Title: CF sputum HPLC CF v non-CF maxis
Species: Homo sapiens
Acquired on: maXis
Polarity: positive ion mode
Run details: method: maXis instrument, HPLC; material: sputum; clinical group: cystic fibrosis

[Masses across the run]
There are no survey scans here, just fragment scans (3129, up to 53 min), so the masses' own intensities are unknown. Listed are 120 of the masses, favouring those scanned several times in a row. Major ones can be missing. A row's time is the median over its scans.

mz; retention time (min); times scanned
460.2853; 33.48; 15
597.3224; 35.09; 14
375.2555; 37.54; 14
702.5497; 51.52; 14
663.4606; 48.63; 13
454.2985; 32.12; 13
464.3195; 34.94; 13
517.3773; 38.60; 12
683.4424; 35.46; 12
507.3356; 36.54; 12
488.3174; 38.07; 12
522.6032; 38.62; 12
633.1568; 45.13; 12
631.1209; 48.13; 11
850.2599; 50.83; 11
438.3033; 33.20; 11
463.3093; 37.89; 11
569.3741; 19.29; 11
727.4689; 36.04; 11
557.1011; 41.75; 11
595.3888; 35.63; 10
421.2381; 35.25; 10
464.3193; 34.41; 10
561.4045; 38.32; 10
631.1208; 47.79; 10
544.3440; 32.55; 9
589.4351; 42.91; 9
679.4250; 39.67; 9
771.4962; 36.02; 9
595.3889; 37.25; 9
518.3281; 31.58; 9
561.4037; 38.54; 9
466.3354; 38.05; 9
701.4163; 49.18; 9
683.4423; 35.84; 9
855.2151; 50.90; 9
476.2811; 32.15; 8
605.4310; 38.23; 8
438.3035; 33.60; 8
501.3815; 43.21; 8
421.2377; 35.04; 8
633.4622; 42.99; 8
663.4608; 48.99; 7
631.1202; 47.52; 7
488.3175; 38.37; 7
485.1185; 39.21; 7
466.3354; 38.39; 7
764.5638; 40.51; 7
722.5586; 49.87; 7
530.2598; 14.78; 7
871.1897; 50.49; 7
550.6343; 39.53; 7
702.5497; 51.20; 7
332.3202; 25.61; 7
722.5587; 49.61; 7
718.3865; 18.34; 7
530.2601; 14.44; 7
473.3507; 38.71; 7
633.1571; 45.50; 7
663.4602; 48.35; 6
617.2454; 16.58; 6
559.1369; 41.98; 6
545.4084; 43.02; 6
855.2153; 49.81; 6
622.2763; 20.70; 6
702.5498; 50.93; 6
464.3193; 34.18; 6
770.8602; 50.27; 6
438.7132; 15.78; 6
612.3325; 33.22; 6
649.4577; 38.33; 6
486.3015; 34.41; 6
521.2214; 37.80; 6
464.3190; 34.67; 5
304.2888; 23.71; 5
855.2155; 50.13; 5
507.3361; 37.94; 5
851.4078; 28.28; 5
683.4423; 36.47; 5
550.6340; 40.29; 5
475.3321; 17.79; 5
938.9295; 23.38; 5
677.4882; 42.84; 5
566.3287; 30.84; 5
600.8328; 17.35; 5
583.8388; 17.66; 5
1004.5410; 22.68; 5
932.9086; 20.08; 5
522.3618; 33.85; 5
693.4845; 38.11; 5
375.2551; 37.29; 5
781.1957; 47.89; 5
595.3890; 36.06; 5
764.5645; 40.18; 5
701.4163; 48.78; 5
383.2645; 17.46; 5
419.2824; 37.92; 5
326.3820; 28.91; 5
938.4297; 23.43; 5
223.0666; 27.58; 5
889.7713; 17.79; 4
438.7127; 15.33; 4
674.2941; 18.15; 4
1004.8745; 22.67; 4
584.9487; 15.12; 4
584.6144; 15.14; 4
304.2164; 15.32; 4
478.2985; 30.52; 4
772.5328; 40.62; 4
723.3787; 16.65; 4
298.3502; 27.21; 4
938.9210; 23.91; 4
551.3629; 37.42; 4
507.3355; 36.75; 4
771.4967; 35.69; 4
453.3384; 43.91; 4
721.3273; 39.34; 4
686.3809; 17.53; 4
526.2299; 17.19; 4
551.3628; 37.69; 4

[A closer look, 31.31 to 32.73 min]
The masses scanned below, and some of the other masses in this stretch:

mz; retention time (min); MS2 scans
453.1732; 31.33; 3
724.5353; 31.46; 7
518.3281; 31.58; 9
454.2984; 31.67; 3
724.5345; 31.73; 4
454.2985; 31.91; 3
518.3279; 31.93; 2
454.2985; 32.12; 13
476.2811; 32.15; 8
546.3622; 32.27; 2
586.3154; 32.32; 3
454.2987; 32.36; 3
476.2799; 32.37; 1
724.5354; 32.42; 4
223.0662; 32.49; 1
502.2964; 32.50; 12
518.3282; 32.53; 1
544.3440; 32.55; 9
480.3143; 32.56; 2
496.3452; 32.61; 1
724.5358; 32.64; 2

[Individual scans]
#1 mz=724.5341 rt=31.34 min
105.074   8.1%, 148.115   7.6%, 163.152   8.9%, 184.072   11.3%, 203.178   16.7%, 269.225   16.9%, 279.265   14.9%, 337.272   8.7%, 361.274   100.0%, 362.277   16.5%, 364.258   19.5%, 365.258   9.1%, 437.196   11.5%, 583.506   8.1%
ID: Likely formula C41H74NO7P ([M+H]+, ion C41H75NO7P+). Estimated probability 0.78. Likely class: Glycerophospholipids.
Peak formulas, by exact mass: 583.506: C39H67O3+ | 364.258: C18H39NO4P+ | 361.274: C23H37O3+ | 337.272: C21H37O3+ | 279.265: C19H35O+ | 269.225: C20H29+ | 203.178: C15H23+ | 184.072: C5H15NO4P+

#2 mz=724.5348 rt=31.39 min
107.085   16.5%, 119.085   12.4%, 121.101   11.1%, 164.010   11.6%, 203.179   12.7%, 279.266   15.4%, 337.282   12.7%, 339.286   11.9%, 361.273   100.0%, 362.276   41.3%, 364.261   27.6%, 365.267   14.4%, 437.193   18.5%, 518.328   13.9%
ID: Best ion formula, uncertain: C41H75NO7P+. Estimated probability 0.75.
Peak formulas, by exact mass: 518.328: C26H49NO7P+ | 365.267: C22H37O4+ | 361.273: C23H37O3+ | 339.286: C21H39O3+ | 337.282: C18H42O3P+ | 279.266: C19H35O+ | 203.179: C15H23+ | 164.010: C4H7NO4P+ | 121.101: C9H13+ | 119.085: C9H11+ | 107.085: C8H11+

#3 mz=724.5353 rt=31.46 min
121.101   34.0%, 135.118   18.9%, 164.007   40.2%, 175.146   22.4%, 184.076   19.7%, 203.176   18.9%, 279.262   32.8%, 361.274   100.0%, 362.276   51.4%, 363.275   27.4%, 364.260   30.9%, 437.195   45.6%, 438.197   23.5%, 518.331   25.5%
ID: Best ion formula, uncertain: C41H75NO7P+. A better scan would help confirm this. Estimated probability 0.73.
Peak formulas, by exact mass: 361.274: C23H37O3+ | 203.176: C15H23+ | 184.076: C12H10NO+ | 175.146: C13H19+ | 135.118: C10H15+ | 121.101: C9H13+

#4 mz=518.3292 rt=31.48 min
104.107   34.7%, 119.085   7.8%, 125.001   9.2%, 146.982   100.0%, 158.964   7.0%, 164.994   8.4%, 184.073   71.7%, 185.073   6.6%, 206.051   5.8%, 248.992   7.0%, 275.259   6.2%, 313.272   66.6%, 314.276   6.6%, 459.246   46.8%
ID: A weak lead: LPC 16:0, C24H50NO7P, [M+Na]+. Estimated probability 0.67.
Peak formulas, by exact mass: 459.246: C21H41NaO7P+ | 313.272: C19H37O3+ | 275.259: C16H35O3+ | 146.982: C2H5NaO4P+ | 119.085: C9H11+ | 104.107: C5H14NO+

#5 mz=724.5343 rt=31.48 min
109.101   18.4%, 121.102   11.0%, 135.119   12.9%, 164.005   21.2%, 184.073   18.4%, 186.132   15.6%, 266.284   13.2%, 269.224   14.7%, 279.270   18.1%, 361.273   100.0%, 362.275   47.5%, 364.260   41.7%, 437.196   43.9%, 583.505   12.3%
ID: Best ion formula, uncertain: C41H75NO7P+. Estimated probability 0.75. Likely class: Glycerophospholipids.
Peak formulas, by exact mass: 583.505: C39H67O3+ | 361.273: C23H37O3+ | 279.270: C19H35O+ | 269.224: C20H29+ | 266.284: C18H36N+ | 184.073: C5H15NO4P+ | 121.102: C9H13+ | 109.101: C8H13+

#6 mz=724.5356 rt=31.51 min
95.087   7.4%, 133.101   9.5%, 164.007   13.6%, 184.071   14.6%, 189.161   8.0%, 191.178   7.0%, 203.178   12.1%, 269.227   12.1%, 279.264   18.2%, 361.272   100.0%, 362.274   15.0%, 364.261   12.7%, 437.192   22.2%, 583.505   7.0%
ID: Best ion formula, uncertain: C41H75NO7P+. A better scan would help confirm this. Estimated probability 0.73.
Peak formulas, by exact mass: 583.505: C39H67O3+ | 361.272: C23H37O3+ | 279.264: C19H35O+ | 269.227: C20H29+ | 203.178: C15H23+ | 191.178: C14H23+ | 184.071: C5H15NO4P+ | 133.101: C10H13+ | 95.087: C7H11+

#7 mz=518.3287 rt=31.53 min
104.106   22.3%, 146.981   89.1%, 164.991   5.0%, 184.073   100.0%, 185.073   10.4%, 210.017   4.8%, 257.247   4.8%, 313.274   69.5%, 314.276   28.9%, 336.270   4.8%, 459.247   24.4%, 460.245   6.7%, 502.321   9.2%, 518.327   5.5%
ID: Ion formula C24H50NNaO7P+; adduct and structure open. Estimated probability 1.00.
Peak formulas, by exact mass: 460.245: C20H40NNaO7P+ | 459.247: C21H41NaO7P+ | 313.274: C19H37O3+ | 257.247: C16H33O2+ | 164.991: C2H7NaO5P+ | 146.981: C2H5NaO4P+ | 104.106: C5H14NO+

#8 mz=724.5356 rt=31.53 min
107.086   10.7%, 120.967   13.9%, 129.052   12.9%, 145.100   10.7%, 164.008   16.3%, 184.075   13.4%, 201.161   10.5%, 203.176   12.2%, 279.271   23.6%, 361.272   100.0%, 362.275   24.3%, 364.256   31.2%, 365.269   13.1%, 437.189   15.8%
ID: Best ion formula, uncertain: C41H75NO7P+. A better scan would help confirm this. Estimated probability 0.73.
Peak formulas, by exact mass: 365.269: C22H37O4+ | 364.256: C18H39NO4P+ | 361.272: C23H37O3+ | 203.176: C15H23+ | 201.161: C15H21+ | 184.075: C12H10NO+ | 145.100: C11H13+ | 120.967: C2H2O4P+ | 107.086: C8H11+

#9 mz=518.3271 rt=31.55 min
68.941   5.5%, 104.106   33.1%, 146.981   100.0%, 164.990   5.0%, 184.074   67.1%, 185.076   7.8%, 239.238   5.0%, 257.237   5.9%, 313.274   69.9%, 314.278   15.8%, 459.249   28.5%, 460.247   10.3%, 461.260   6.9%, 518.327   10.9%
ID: A weak lead: LPC 16:0, C24H50NO7P, [M+Na]+. Estimated probability 0.68.
Peak formulas, by exact mass: 461.260: C21H43NaO7P+ | 459.249: C21H41NaO7P+ | 313.274: C19H37O3+ | 239.238: C16H31O+ | 146.981: C2H5NaO4P+ | 104.106: C5H14NO+

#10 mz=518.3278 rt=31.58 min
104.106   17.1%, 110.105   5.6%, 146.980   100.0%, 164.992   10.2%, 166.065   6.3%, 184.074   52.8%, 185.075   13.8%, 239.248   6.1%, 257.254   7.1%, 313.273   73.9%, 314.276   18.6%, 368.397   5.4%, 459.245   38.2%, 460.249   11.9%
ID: A weak lead: LPC 16:0, C24H50NO7P, [M+Na]+. Estimated probability 0.67.
Peak formulas, by exact mass: 459.245: C21H41NaO7P+ | 313.273: C19H37O3+ | 166.065: C12H8N+ | 146.980: C2H5NaO4P+ | 104.106: C5H14NO+

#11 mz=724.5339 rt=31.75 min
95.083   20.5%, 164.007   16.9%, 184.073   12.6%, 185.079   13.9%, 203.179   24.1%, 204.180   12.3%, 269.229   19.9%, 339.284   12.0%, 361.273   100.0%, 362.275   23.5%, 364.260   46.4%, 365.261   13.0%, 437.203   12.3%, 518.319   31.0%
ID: Best ion formula, uncertain: C41H75NO7P+. Estimated probability 0.80. Likely class: Glycerophospholipids.
Peak formulas, by exact mass: 518.319: C26H49NO7P+ | 361.273: C23H37O3+ | 269.229: C20H29+ | 203.179: C15H23+ | 185.079: C9H13O4+

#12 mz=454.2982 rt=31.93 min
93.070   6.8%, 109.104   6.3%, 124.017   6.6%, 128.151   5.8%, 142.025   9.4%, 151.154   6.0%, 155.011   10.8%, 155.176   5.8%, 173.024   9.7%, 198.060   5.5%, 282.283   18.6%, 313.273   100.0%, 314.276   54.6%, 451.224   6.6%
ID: Ion formula C21H45NO7P+; adduct and structure open. Estimated probability 1.00. Likely class: Glycerophospholipids.
Peak formulas, by exact mass: 313.273: C19H37O3+ | 142.025: C2H9NO4P+ | 93.070: C7H9+

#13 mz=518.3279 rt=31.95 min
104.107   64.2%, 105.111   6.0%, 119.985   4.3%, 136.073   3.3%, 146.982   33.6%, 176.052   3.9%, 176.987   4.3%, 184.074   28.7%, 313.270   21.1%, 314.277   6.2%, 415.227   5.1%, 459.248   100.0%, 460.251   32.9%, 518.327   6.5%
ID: Lipid LPC 16:0 (C24H50NO7P, [M+Na]+); chains and positions are not fixed. Estimated probability 0.94.
Peak formulas, by exact mass: 459.248: C21H41NaO7P+ | 313.270: C19H37O3+ | 119.985: C2H3NO3P+ | 104.107: C5H14NO+

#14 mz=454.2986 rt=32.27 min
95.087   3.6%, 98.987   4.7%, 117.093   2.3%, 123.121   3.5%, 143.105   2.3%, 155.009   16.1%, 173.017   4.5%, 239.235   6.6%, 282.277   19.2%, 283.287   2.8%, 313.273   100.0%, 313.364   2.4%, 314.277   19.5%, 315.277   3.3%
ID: Probably LPE 16:0, C21H44NO7P, as [M+H]+. Estimated probability 0.81.
Peak formulas, by exact mass: 313.273: C19H37O3+ | 282.277: C18H36NO+ | 239.235: C16H31O+ | 155.009: C3H8O5P+

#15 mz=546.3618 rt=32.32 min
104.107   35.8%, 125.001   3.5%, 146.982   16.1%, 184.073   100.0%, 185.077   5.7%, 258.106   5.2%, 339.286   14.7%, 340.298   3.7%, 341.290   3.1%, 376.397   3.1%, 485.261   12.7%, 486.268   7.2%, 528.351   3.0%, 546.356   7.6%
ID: A weak lead: LPC 20:3, C28H52NO7P, [M+H]+. Estimated probability 0.69.
Peak formulas, by exact mass: 546.356: precursor | 339.286: C21H39O3+ | 104.107: C5H14NO+

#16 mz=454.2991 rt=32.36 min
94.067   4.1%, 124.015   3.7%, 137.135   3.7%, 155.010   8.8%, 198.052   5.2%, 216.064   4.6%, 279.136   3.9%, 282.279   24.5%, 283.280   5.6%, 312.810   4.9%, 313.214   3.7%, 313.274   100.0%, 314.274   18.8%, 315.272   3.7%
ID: Probably LPE 16:0, C21H44NO7P, as [M+H]+. Estimated probability 0.80.
Peak formulas, by exact mass: 313.274: C19H37O3+ | 282.279: C18H36NO+

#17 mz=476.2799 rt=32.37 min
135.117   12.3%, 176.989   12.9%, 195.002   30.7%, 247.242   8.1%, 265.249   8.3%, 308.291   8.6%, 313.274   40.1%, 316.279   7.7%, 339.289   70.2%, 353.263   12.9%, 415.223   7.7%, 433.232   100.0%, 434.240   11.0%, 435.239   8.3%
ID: Comes out with scan 16, and the two masses fit one molecule, C21H44NO7P, as [M+H]+ there and [M+Na]+ here. Probably LPE 16:0, C21H44NO7P, as [M+Na]+. This ion alone may not settle the call. Estimated probability 0.74.
Peak formulas, by exact mass: 433.232: C19H39NaO7P+ | 415.223: C19H37NaO6P+ | 353.263: C19H38NaO4+ | 339.289: C19H40NaO3+ | 313.274: C19H37O3+ | 195.002: C3H9NaO6P+ | 135.117: C10H15+

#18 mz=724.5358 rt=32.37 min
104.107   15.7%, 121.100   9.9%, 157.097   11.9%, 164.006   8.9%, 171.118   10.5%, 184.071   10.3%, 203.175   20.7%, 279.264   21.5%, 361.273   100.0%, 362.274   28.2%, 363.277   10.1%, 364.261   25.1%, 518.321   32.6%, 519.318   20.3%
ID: Best ion formula, uncertain: C41H75NO7P+. A better scan would help confirm this. Estimated probability 0.75.
Peak formulas, by exact mass: 518.321: C26H49NO7P+ | 361.273: C23H37O3+ | 279.264: C19H35O+ | 184.071: C5H15NO4P+ | 121.100: C9H13+ | 104.107: C5H14NO+

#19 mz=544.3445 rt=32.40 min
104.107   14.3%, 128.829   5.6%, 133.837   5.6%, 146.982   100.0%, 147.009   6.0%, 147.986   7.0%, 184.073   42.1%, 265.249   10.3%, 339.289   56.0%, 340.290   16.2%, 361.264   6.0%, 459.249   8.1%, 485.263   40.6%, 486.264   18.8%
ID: Best ion formula, uncertain: C28H51NO7P+. Estimated probability 0.71. Likely class: Glycerophospholipids.
Peak formulas, by exact mass: 485.263: C25H42O7P+ | 459.249: C23H40O7P+ | 339.289: C21H39O3+ | 265.249: C18H33O+ | 184.073: C5H15NO4P+ | 104.107: C5H14NO+

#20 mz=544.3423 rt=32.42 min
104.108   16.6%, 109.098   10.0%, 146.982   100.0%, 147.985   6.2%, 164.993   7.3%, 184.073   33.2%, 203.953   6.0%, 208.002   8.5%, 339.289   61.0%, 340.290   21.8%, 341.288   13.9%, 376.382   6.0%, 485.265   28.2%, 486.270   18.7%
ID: Best ion formula, uncertain: C28H51NO7P+. Estimated probability 0.71. Likely class: Glycerophospholipids.
Peak formulas, by exact mass: 485.265: C25H42O7P+ | 339.289: C21H39O3+ | 184.073: C5H15NO4P+ | 164.993: C4H6O5P+ | 104.108: C5H14NO+

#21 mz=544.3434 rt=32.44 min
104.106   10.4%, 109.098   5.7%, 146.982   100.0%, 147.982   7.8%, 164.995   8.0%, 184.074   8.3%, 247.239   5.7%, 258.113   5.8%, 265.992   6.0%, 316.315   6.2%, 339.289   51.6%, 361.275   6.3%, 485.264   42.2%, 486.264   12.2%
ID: Best ion formula, uncertain: C28H51NO7P+. Estimated probability 0.71.
Peak formulas, by exact mass: 486.264: C24H41NO7P+ | 485.264: C25H42O7P+ | 361.275: C23H37O3+ | 339.289: C21H39O3+ | 258.113: C15H16NO3+ | 247.239: C18H31+ | 164.995: C4H6O5P+ | 104.106: C5H14NO+

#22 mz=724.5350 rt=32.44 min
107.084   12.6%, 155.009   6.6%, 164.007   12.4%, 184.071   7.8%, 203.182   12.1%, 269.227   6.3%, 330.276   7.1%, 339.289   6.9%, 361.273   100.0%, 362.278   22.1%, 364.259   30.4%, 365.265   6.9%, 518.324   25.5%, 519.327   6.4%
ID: Best ion formula, uncertain: C41H75NO7P+. A better scan would help confirm this. Estimated probability 0.73.
Peak formulas, by exact mass: 518.324: C26H49NO7P+ | 365.265: C22H37O4+ | 361.273: C23H37O3+ | 339.289: C21H39O3+ | 330.276: C22H36NO+ | 269.227: C20H29+ | 184.071: C5H15NO4P+ | 155.009: C3H8O5P+ | 107.084: C8H11+

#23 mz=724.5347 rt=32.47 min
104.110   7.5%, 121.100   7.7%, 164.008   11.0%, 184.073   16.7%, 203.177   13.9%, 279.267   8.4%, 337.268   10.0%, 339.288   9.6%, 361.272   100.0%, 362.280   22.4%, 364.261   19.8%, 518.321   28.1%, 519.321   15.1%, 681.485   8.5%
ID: Best ion formula, uncertain: C41H75NO7P+. Estimated probability 0.75. Likely class: Glycerophospholipids.
Peak formulas, by exact mass: 681.485: C39H70O7P+ | 518.321: C26H49NO7P+ | 361.272: C23H37O3+ | 339.288: C21H39O3+ | 279.267: C19H35O+ | 203.177: C15H23+ | 184.073: C5H15NO4P+ | 121.100: C9H13+

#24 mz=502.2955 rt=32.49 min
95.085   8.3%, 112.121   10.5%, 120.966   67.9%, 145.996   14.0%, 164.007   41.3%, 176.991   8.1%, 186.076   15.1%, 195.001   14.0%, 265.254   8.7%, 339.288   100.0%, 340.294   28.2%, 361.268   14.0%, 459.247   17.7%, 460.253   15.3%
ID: A weak lead: LPE 18:1, C23H46NO7P, [M+Na]+. This ion alone may not settle the call. Estimated probability 0.68.
Peak formulas, by exact mass: 459.247: C21H41NaO7P+ | 361.268: C21H38NaO3+ | 265.254: C18H33O+ | 186.076: C8H12NO4+ | 176.991: C3H7NaO5P+ | 164.007: C2H8NNaO4P+ | 145.996: C2H6NNaO3P+ | 95.085: C7H11+

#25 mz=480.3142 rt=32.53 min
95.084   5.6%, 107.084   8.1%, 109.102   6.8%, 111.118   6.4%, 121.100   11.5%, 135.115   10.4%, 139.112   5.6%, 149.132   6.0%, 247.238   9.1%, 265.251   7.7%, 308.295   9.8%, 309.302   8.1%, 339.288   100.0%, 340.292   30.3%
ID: Ion formula C23H47NO7P+; adduct and structure open. Estimated probability 1.00. Likely class: Glycerophospholipids.
Peak formulas, by exact mass: 339.288: C21H39O3+ | 308.295: C20H38NO+ | 265.251: C18H33O+ | 247.238: C18H31+ | 149.132: C11H17+ | 139.112: C9H15O+ | 135.115: C10H15+ | 121.100: C9H13+ | 111.118: C8H15+ | 109.102: C8H13+ | 107.084: C8H11+ | 95.084: C7H11+

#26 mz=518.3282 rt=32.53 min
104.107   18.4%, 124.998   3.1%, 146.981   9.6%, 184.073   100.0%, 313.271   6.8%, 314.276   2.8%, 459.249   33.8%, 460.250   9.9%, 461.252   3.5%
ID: Ion formula C24H50NNaO7P+; adduct and structure open. Estimated probability 0.97. Likely class: Glycerophospholipids.
Peak formulas, by exact mass: 459.249: C21H41NaO7P+ | 313.271: C19H37O3+ | 146.981: C2H5NaO4P+ | 104.107: C5H14NO+

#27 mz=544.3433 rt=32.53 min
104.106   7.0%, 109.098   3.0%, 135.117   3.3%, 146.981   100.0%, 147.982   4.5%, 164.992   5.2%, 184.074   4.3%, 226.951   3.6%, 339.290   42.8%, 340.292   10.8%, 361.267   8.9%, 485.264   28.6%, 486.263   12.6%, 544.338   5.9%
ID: Likely formula C26H52NO7P ([M+Na]+, ion C26H52NNaO7P+). Estimated probability 0.94. Likely class: Glycerophospholipids.
Peak formulas, by exact mass: 544.338: precursor | 486.263: C22H42NNaO7P+ | 485.264: C23H43NaO7P+ | 164.992: C2H7NaO5P+ | 146.981: C2H5NaO4P+ | 104.106: C5H14NO+

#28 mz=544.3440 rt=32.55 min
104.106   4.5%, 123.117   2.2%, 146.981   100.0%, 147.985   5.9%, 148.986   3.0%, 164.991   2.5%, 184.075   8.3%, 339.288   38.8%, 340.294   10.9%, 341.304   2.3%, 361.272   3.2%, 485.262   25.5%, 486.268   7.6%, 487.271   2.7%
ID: Best ion formula, uncertain: C28H51NO7P+. A better scan would help confirm this.

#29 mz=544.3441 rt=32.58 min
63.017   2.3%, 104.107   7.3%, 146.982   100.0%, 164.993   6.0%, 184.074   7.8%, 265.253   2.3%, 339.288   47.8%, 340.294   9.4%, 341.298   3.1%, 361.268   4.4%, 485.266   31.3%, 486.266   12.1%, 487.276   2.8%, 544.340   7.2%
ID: Likely formula C26H52NO7P ([M+Na]+, ion C26H52NNaO7P+). Estimated probability 0.95. Likely class: Glycerophospholipids.
Peak formulas, by exact mass: 544.340: precursor | 485.266: C23H43NaO7P+ | 104.107: C5H14NO+

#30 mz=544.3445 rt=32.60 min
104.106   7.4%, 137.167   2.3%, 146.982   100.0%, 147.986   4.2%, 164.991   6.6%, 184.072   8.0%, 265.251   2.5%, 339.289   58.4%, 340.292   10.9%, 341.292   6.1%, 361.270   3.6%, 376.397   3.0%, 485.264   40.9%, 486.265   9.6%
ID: Likely formula C26H52NO7P ([M+Na]+, ion C26H52NNaO7P+). Estimated probability 0.95. Likely class: Glycerophospholipids.
Peak formulas, by exact mass: 485.264: C23H43NaO7P+ | 164.991: C2H7NaO5P+ | 104.106: C5H14NO+

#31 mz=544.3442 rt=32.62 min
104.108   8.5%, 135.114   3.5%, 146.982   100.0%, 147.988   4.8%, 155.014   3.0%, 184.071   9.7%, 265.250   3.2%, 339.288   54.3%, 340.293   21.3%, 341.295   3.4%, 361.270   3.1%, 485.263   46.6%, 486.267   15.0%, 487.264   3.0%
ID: Best ion formula, uncertain: C28H51NO7P+. A better scan would help confirm this. Estimated probability 0.63.
Peak formulas, by exact mass: 485.263: C25H42O7P+ | 339.288: C21H39O3+ | 184.071: C5H15NO4P+ | 104.108: C5H14NO+

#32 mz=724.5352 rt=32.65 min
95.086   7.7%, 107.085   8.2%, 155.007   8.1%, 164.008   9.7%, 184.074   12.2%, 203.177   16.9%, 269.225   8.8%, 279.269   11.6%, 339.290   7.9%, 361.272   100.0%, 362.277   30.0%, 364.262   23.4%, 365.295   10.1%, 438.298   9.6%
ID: Likely formula C41H74NO7P ([M+H]+, ion C41H75NO7P+). A better scan would help confirm this. Estimated probability 0.78.
Peak formulas, by exact mass: 438.298: C21H45NO6P+ | 361.272: C23H37O3+ | 339.290: C21H39O3+ | 279.269: C19H35O+ | 269.225: C20H29+ | 203.177: C15H23+ | 164.008: C4H7NO4P+ | 107.085: C8H11+ | 95.086: C7H11+

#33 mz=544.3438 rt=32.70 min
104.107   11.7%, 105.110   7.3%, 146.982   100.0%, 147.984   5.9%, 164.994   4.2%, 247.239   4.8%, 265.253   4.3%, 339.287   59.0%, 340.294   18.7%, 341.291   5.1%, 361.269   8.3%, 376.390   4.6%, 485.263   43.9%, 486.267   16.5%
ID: Likely formula C26H52NO7P ([M+Na]+, ion C26H52NNaO7P+). Estimated probability 0.95. Likely class: Glycerophospholipids.
Peak formulas, by exact mass: 485.263: C23H43NaO7P+ | 376.390: C24H51NNa+ | 265.253: C18H33O+ | 104.107: C5H14NO+

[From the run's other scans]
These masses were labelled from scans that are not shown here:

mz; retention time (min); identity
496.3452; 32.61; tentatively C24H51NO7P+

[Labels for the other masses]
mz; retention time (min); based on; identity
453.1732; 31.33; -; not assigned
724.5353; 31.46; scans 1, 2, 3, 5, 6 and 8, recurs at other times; probably C41H74NO7P [M+H]+ (perhaps background, or a peak's tail)
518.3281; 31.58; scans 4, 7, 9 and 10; tentatively LPC 16:0, C24H50NO7P [M+Na]+
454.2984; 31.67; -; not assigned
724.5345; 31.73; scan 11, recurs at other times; tentatively C41H75NO7P+ (perhaps background, or a peak's tail)
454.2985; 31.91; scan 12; C21H45NO7P+
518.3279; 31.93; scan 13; LPC 16:0, C24H50NO7P [M+Na]+
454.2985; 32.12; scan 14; likely LPE 16:0, C21H44NO7P [M+H]+
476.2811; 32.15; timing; probably [M+Na]+ of the molecule that gives 454.2985 (likely LPE 16:0)
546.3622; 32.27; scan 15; tentatively LPC 20:3, C28H52NO7P [M+H]+
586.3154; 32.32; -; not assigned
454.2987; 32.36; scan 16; likely LPE 16:0, C21H44NO7P [M+H]+
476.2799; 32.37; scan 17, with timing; probably [M+Na]+ of the molecule that gives 454.2987 (likely LPE 16:0)
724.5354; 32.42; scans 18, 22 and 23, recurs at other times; tentatively C41H75NO7P+ (perhaps background, or a peak's tail)
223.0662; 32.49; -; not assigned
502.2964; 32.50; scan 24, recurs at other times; tentatively LPE 18:1, C23H46NO7P [M+Na]+ (perhaps background, or a peak's tail)
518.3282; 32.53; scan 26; C24H50NNaO7P+
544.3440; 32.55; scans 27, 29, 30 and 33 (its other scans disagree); probably C26H52NO7P [M+Na]+
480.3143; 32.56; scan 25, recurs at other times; C23H47NO7P+ (perhaps background, or a peak's tail)
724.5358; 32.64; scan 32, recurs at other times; probably C41H74NO7P [M+H]+ (perhaps background, or a peak's tail)

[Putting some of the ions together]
- At 32.12 min, 2 masses probably come from one molecule, likely LPE 16:0 (C21H44NO7P): 454.2985 [M+H]+ and 476.2811 [M+Na]+.
- At 32.36 min, 2 masses probably come from one molecule, likely LPE 16:0 (C21H44NO7P): 454.2987 [M+H]+ and 476.2799 [M+Na]+.